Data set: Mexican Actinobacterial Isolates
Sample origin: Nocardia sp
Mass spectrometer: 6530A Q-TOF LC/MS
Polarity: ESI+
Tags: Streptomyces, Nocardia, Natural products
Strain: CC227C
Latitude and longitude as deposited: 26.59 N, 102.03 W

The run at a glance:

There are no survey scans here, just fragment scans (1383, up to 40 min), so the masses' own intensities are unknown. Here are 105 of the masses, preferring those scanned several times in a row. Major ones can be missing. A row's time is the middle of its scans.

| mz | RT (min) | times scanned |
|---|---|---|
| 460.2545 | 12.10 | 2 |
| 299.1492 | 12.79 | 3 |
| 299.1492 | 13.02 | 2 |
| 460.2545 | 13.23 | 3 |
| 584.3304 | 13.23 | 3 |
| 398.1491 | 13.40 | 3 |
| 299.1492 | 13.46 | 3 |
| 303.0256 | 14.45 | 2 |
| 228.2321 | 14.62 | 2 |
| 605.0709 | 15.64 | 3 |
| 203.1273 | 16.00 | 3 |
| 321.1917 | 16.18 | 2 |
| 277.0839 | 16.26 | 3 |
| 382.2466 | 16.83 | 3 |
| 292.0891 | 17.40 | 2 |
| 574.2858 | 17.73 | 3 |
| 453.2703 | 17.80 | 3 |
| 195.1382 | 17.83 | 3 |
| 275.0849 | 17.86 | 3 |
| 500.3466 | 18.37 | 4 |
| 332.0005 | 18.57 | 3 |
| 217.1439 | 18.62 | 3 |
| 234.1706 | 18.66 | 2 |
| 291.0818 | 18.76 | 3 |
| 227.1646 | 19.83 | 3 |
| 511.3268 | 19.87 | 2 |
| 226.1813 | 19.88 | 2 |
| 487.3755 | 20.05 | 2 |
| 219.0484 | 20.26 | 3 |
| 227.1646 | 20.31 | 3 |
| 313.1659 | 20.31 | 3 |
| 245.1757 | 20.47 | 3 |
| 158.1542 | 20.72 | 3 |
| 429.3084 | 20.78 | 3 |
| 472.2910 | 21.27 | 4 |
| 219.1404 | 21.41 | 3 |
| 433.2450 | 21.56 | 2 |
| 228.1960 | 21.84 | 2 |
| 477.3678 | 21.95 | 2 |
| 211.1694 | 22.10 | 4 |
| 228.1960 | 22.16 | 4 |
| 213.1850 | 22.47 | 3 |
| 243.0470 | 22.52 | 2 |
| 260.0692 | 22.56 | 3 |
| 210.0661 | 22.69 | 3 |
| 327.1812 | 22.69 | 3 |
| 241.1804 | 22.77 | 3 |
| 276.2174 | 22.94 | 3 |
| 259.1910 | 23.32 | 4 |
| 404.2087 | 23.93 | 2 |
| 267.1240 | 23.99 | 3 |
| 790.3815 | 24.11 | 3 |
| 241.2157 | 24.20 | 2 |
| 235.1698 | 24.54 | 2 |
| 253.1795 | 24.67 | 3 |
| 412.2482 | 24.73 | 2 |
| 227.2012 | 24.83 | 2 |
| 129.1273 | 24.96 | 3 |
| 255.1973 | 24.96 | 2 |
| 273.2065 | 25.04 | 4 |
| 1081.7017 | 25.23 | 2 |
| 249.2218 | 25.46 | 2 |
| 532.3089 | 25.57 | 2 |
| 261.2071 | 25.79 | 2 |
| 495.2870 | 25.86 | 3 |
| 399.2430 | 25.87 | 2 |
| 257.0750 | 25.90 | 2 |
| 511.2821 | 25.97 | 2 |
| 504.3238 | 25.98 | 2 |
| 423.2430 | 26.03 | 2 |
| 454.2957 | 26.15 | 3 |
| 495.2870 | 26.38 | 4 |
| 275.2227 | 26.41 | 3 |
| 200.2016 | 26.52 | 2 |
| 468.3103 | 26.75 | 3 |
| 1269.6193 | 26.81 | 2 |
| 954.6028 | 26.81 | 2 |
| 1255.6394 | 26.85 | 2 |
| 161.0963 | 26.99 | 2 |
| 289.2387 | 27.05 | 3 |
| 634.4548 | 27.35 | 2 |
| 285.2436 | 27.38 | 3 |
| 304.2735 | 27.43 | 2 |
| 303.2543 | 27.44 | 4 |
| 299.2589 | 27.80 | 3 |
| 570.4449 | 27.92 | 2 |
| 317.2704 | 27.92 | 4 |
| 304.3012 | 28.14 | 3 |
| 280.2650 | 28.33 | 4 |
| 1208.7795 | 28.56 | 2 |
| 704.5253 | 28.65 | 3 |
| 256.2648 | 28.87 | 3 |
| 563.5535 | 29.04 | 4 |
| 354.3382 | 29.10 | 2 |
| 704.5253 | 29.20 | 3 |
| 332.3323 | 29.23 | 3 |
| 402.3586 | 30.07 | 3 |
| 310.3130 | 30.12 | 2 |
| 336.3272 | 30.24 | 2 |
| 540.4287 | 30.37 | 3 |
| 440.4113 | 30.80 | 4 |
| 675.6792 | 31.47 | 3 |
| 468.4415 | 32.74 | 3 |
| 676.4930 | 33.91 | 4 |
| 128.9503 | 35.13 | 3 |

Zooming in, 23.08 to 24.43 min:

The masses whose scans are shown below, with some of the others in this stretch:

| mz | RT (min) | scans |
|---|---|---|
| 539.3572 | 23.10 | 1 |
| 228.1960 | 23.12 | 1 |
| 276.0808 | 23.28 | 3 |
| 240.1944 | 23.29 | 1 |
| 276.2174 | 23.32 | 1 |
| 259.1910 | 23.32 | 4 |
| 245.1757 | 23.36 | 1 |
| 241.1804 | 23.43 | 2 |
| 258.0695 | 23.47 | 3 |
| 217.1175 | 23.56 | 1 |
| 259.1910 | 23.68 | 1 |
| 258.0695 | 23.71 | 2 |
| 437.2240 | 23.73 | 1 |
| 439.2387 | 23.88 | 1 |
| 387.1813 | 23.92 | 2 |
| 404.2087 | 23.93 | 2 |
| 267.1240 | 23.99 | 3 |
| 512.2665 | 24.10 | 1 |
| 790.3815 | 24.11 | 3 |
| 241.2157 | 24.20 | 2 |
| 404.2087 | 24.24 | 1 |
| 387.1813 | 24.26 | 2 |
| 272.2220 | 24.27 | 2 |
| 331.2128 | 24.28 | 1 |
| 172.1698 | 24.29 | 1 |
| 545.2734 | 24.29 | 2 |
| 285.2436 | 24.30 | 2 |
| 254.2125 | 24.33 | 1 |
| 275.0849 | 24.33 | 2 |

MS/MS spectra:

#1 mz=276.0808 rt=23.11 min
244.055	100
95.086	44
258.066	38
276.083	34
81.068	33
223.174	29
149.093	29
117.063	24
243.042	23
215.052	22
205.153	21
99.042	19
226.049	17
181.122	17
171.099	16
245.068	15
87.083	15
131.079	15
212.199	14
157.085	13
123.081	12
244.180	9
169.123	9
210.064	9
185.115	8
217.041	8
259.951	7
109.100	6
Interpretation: Tentatively Collismycin A, COc1cc(-c2ccccn2)nc(C=NO)c1SC (C13H13N3O2S, [M+H]+).

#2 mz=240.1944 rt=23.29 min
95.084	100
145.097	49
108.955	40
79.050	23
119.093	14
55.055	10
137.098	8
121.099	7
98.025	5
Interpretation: By mass alone: 137.098 C9H13O+, 55.055 C4H7+.

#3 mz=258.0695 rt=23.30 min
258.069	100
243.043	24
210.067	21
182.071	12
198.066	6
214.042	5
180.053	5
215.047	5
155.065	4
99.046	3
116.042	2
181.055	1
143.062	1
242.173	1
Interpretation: Likely formula C13H11N3OS ([M+H]+, ion C13H12N3OS+). Confidence 0.93.
Fragment ions: 143.062: C9H7N2+ loss of C4H5NOS | 180.053: C11H6N3+ loss of C2H6OS | 182.071: C11H8N3+ loss of C2H4OS | 198.066: C11H8N3O+ loss of C2H4S | 210.067: C12H8N3O+ loss of CH4S | 214.042: C11H8N3S+ loss of C2H4O | 258.069: C13H12N3OS+ precursor

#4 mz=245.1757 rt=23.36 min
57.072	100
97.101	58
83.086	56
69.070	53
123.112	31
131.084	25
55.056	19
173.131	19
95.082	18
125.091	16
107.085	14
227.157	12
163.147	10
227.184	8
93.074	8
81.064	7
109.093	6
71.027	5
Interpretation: Likely formula C13H24O4 ([M+H]+, ion C13H25O4+). Confidence 0.88.
Fragment ions: 55.056: C4H7+ loss of C9H18O4 | 69.070: C5H9+ loss of C8H16O4 | 83.086: C6H11+ loss of C7H14O4 | 97.101: C7H13+ loss of C6H12O4 | 107.085: C8H11+ | 131.084: C10H11+ | 163.147: C12H19+ | 173.131: C13H17+
Chance of each structure for C13H24O4 [M+H]+: 1,4-Nonanediol diacetate, CCCCCC(CCCOC(C)=O)OC(C)=O, p=0.21 | CC1CCC(C(C)C)C(OC(=O)OCCO)C1, p=0.05 | other, p=0.74

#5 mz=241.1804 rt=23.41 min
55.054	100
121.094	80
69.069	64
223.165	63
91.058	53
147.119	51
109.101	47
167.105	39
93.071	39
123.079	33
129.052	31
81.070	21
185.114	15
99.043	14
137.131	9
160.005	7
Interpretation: Tentative composition C14H25O3+. Confidence 0.86.
Fragment ions: 55.054: C4H7+ loss of C10H18O3 | 69.069: C5H9+ loss of C9H16O3 | 81.070: C6H9+ loss of C8H16O3 | 93.071: C7H9+ loss of C7H16O3 | 99.043: C5H7O2+ loss of C9H18O | 109.101: C8H13+ loss of C6H12O3 | 123.079: C8H11O+ loss of C6H14O2 | 137.131: C10H17+ loss of C4H8O3 | 167.105: C10H15O2+ loss of C4H10O

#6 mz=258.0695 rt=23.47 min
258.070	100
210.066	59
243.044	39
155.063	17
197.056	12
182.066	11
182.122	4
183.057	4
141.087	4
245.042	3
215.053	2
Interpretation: Likely formula C13H11N3OS ([M+H]+, ion C13H12N3OS+). Confidence 0.94.
Fragment ions: 210.066: C12H8N3O+ loss of CH4S | 258.070: C13H12N3OS+ precursor

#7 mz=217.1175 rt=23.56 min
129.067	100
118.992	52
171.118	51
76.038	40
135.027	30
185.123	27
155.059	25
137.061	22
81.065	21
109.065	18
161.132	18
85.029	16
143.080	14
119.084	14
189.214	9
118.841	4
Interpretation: By mass alone: 85.029 C4H5O2+, 76.038 C2H6NO2+.

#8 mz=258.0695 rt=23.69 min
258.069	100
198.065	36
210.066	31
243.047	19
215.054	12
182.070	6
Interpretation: Likely formula C13H11N3OS ([M+H]+, ion C13H12N3OS+). Confidence 0.95.
Fragment ions: 182.070: C11H8N3+ loss of C2H4OS | 198.065: C11H8N3O+ loss of C2H4S | 210.066: C12H8N3O+ loss of CH4S | 258.069: C13H12N3OS+ precursor

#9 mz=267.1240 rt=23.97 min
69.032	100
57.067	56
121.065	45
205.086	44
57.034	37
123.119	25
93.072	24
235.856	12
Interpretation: Tentative composition C14H19O5+. Confidence 0.52.
Fragment ions: 57.034: C3H5O+ | 69.032: C4H5O+ loss of C10H14O4 | 93.072: C7H9+ loss of C7H10O5 | 121.065: C8H9O+ loss of C6H10O4 | 123.119: C9H15+ loss of C5H4O5 | 205.086: C12H13O3+ loss of C2H6O2
Chance of each structure for C14H20O6 [M+H-H2O]+: Aspinolide B, CC=CC(=O)OC1C=CC(O)C(O)CCC(=O)OC1C, p=0.20 | other, p=0.80

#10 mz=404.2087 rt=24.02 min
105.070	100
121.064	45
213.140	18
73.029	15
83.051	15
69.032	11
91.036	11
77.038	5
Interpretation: Likely formula C22H26O6 ([M+NH4]+, ion C22H30NO6+). Confidence 0.93.
Fragment ions: 69.032: C4H5O+ | 73.029: C3H5O2+ | 77.038: C6H5+ | 83.051: C5H7O+ | 105.070: C8H9+ | 121.064: C8H9O+
Chance of each structure for C22H26O6 [M+NH4]+: Cc1ccc(C2OC3COC(c4ccc(C)cc4)OC3C(C(O)CO)O2)cc1, p=0.43 | Cc1ccc(C2OCC(C(O)C(O)C3COC(c4ccc(C)cc4)O3)O2)cc1, p=0.09 | Cc1ccccc1C1OC2COC(c3ccccc3C)OC2C(C(O)CO)O1, p=0.04 | Cc1ccc(C2OCC(C3OC(c4ccc(C)cc4)OC3C(O)CO)O2)cc1, p=0.03 | other, p=0.41

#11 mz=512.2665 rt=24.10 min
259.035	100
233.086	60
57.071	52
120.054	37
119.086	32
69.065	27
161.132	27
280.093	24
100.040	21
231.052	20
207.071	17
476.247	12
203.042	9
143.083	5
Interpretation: Neutral losses: 2 H2O to 476.247. By mass alone: 100.040 C4H6NO2+, 57.071 C4H9+.

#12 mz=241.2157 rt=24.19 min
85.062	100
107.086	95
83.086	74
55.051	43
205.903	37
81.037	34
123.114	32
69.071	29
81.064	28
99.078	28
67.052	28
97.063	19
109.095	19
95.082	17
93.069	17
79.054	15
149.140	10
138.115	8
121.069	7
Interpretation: Tentative composition C15H29O2+. Some main peaks are unassigned, so the spectrum may be mixed.

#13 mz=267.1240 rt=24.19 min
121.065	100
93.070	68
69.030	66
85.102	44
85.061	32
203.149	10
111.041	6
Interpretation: Tentative composition C14H19O5+. Confidence 0.71.
Fragment ions: 85.102: C6H13+ loss of C8H6O5 | 93.070: C7H9+ loss of C7H10O5 | 121.065: C8H9O+ loss of C6H10O4

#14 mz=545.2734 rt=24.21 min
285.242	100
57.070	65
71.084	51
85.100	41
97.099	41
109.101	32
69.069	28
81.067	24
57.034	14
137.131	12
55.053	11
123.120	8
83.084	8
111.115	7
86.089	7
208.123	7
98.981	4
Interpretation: A weak lead: LPI 14:0, C23H45O12P, [M+H]+. Confidence 0.66.
Fragment ions: 55.053: C4H7+ | 57.034: C3H5O+ | 57.070: C4H9+ | 69.069: C5H9+ | 71.084: C5H11+ | 83.084: C6H11+ | 85.100: C6H13+ | 109.101: C8H13+ | 111.115: C8H15+ | 137.131: C10H17+ | 285.242: C17H33O3+

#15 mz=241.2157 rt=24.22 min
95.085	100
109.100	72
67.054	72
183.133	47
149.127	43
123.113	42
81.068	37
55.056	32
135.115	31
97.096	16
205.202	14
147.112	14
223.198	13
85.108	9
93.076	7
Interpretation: Tentative composition C15H29O2+. Another ion of the same compound would help confirm this.

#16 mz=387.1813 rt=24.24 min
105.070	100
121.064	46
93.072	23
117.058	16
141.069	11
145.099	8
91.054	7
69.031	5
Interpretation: Likely formula C22H26O6 ([M+H]+, ion C22H27O6+). Confidence 0.89.
Fragment ions: 91.054: C7H7+ | 105.070: C8H9+ | 121.064: C8H9O+ | 141.069: C11H9+ | 145.099: C11H13+
Chance of each structure for C22H26O6 [M+H]+: Cc1ccc(C2OC3COC(c4ccc(C)cc4)OC3C(C(O)CO)O2)cc1, p=0.51 | Cc1ccc(C2OCC(C3OC(c4ccc(C)cc4)OC3C(O)CO)O2)cc1, p=0.05 | Cc1ccc(C2OCC(C(O)C(O)C3COC(c4ccc(C)cc4)O3)O2)cc1, p=0.04 | other, p=0.40

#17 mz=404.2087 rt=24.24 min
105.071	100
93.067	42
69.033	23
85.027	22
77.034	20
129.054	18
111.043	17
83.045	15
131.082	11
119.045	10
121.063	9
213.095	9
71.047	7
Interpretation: Appears at about the same time as scan 16, and together they fit one molecule, C22H26O6, as [M+H]+ there and [M+NH4]+ here. That would make the ion C22H30NO6+.
Fragment ions: 69.033: C4H5O+ | 85.027: C4H5O2+ | 105.071: C8H9+ | 111.043: C6H7O2+ | 121.063: C8H9O+ | 129.054: C6H9O3+
Chance of each structure for C22H26O6 [M+NH4]+: Cc1ccc(C2OC3COC(c4ccc(C)cc4)OC3C(C(O)CO)O2)cc1, p=0.43 | Cc1ccc(C2OCC(C(O)C(O)C3COC(c4ccc(C)cc4)O3)O2)cc1, p=0.09 | Cc1ccccc1C1OC2COC(c3ccccc3C)OC2C(C(O)CO)O1, p=0.04 | Cc1ccc(C2OCC(C3OC(c4ccc(C)cc4)OC3C(O)CO)O2)cc1, p=0.03 | other, p=0.41

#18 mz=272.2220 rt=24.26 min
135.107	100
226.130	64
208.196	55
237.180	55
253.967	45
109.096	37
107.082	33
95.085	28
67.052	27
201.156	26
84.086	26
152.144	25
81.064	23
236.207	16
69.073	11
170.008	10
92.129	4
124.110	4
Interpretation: Tentative composition C15H30NO3+. A better scan would help confirm this. Some main peaks are unassigned, so the spectrum may be mixed.

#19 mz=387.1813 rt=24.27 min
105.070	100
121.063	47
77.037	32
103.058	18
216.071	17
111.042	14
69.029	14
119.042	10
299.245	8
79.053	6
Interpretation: Tentatively Cc1ccc(C2OC3COC(c4ccc(C)cc4)OC3C(C(O)CO)O2)cc1 (C22H26O6, [M+H]+). Confidence 0.65.
Fragment ions: 77.037: C6H5+ | 79.053: C6H7+ | 105.070: C8H9+ | 111.042: C6H7O2+
Chance of each structure for C22H26O6 [M+H]+: Cc1ccc(C2OC3COC(c4ccc(C)cc4)OC3C(C(O)CO)O2)cc1, p=0.65 | other, p=0.35

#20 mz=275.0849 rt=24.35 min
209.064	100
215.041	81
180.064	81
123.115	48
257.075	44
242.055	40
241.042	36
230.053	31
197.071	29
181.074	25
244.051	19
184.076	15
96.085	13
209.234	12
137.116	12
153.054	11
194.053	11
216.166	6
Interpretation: Neutral losses: H2O to 257.075. Formula candidates: C8H16N2NaO7+, score 0.62; C10H15N2O7+, score 0.08. The first would be C8H16N2O7 as [M+Na]+. Assuming C8H16N2NaO7+: fragments: 257.075 C8H14N2NaO6+, 209.064 C7H13O7+, 180.064 C7H11NNaO3+, 153.054 C6H10NaO3+.

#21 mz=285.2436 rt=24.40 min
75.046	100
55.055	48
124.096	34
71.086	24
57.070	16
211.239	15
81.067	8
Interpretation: By mass alone: 75.046 C3H7O2+, 71.086 C5H11+, 57.070 C4H9+, 55.055 C4H7+.

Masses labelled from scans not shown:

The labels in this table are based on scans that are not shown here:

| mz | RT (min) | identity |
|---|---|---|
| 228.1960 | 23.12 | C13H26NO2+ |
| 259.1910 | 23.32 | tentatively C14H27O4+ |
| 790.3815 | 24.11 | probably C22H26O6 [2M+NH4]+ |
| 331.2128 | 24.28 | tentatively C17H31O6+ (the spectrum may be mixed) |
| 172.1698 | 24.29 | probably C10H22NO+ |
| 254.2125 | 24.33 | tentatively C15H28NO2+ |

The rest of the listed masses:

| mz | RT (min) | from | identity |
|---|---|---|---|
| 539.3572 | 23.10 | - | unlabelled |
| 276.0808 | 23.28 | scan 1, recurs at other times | tentatively Collismycin A, C13H13N3O2S [M+H]+ (perhaps background, or a peak's tail) |
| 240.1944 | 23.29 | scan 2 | unlabelled |
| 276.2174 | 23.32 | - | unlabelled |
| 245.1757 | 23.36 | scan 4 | probably C13H24O4 [M+H]+ |
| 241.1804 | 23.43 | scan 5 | tentatively C14H25O3+ |
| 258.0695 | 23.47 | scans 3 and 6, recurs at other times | probably C13H11N3OS [M+H]+ (perhaps background, or a peak's tail) |
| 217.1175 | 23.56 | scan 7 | unlabelled |
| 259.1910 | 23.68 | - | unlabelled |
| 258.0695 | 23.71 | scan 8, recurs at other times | probably C13H11N3OS [M+H]+ (perhaps background, or a peak's tail) |
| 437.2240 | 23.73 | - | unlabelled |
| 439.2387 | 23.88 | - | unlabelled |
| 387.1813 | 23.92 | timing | probably [M+H]+ of the molecule that gives 404.2087 (C22H26O6) |
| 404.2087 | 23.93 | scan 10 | probably C22H26O6 [M+NH4]+ |
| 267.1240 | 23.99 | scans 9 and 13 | tentatively C14H19O5+ |
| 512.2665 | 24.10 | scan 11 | unlabelled |
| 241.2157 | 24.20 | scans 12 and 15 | tentatively C15H29O2+ (the spectrum may be mixed) |
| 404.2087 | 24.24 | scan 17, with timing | probably [M+NH4]+ of the molecule that gives 387.1813 (C22H26O6) |
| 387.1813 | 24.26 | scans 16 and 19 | tentatively Cc1ccc(C2OC3COC(c4ccc(C)cc4)OC3C(C(O)CO)O2)cc1, C22H26O6 [M+H]+ |
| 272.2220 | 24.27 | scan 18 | tentatively C15H30NO3+ (the spectrum may be mixed) |
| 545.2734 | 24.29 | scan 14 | tentatively LPI 14:0, C23H45O12P [M+H]+ |
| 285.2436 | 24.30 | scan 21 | unlabelled |
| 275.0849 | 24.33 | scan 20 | unlabelled |

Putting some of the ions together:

- At 23.93 min, 2 masses probably come from one molecule, C22H26O6: 404.2087 [M+NH4]+ and 387.1813 [M+H]+.
- At 24.26 min, 2 masses probably come from one molecule, tentatively Cc1ccc(C2OC3COC(c4ccc(C)cc4)OC3C(C(O)CO)O2)cc1 (C22H26O6): 387.1813 [M+H]+ and 404.2087 [M+NH4]+.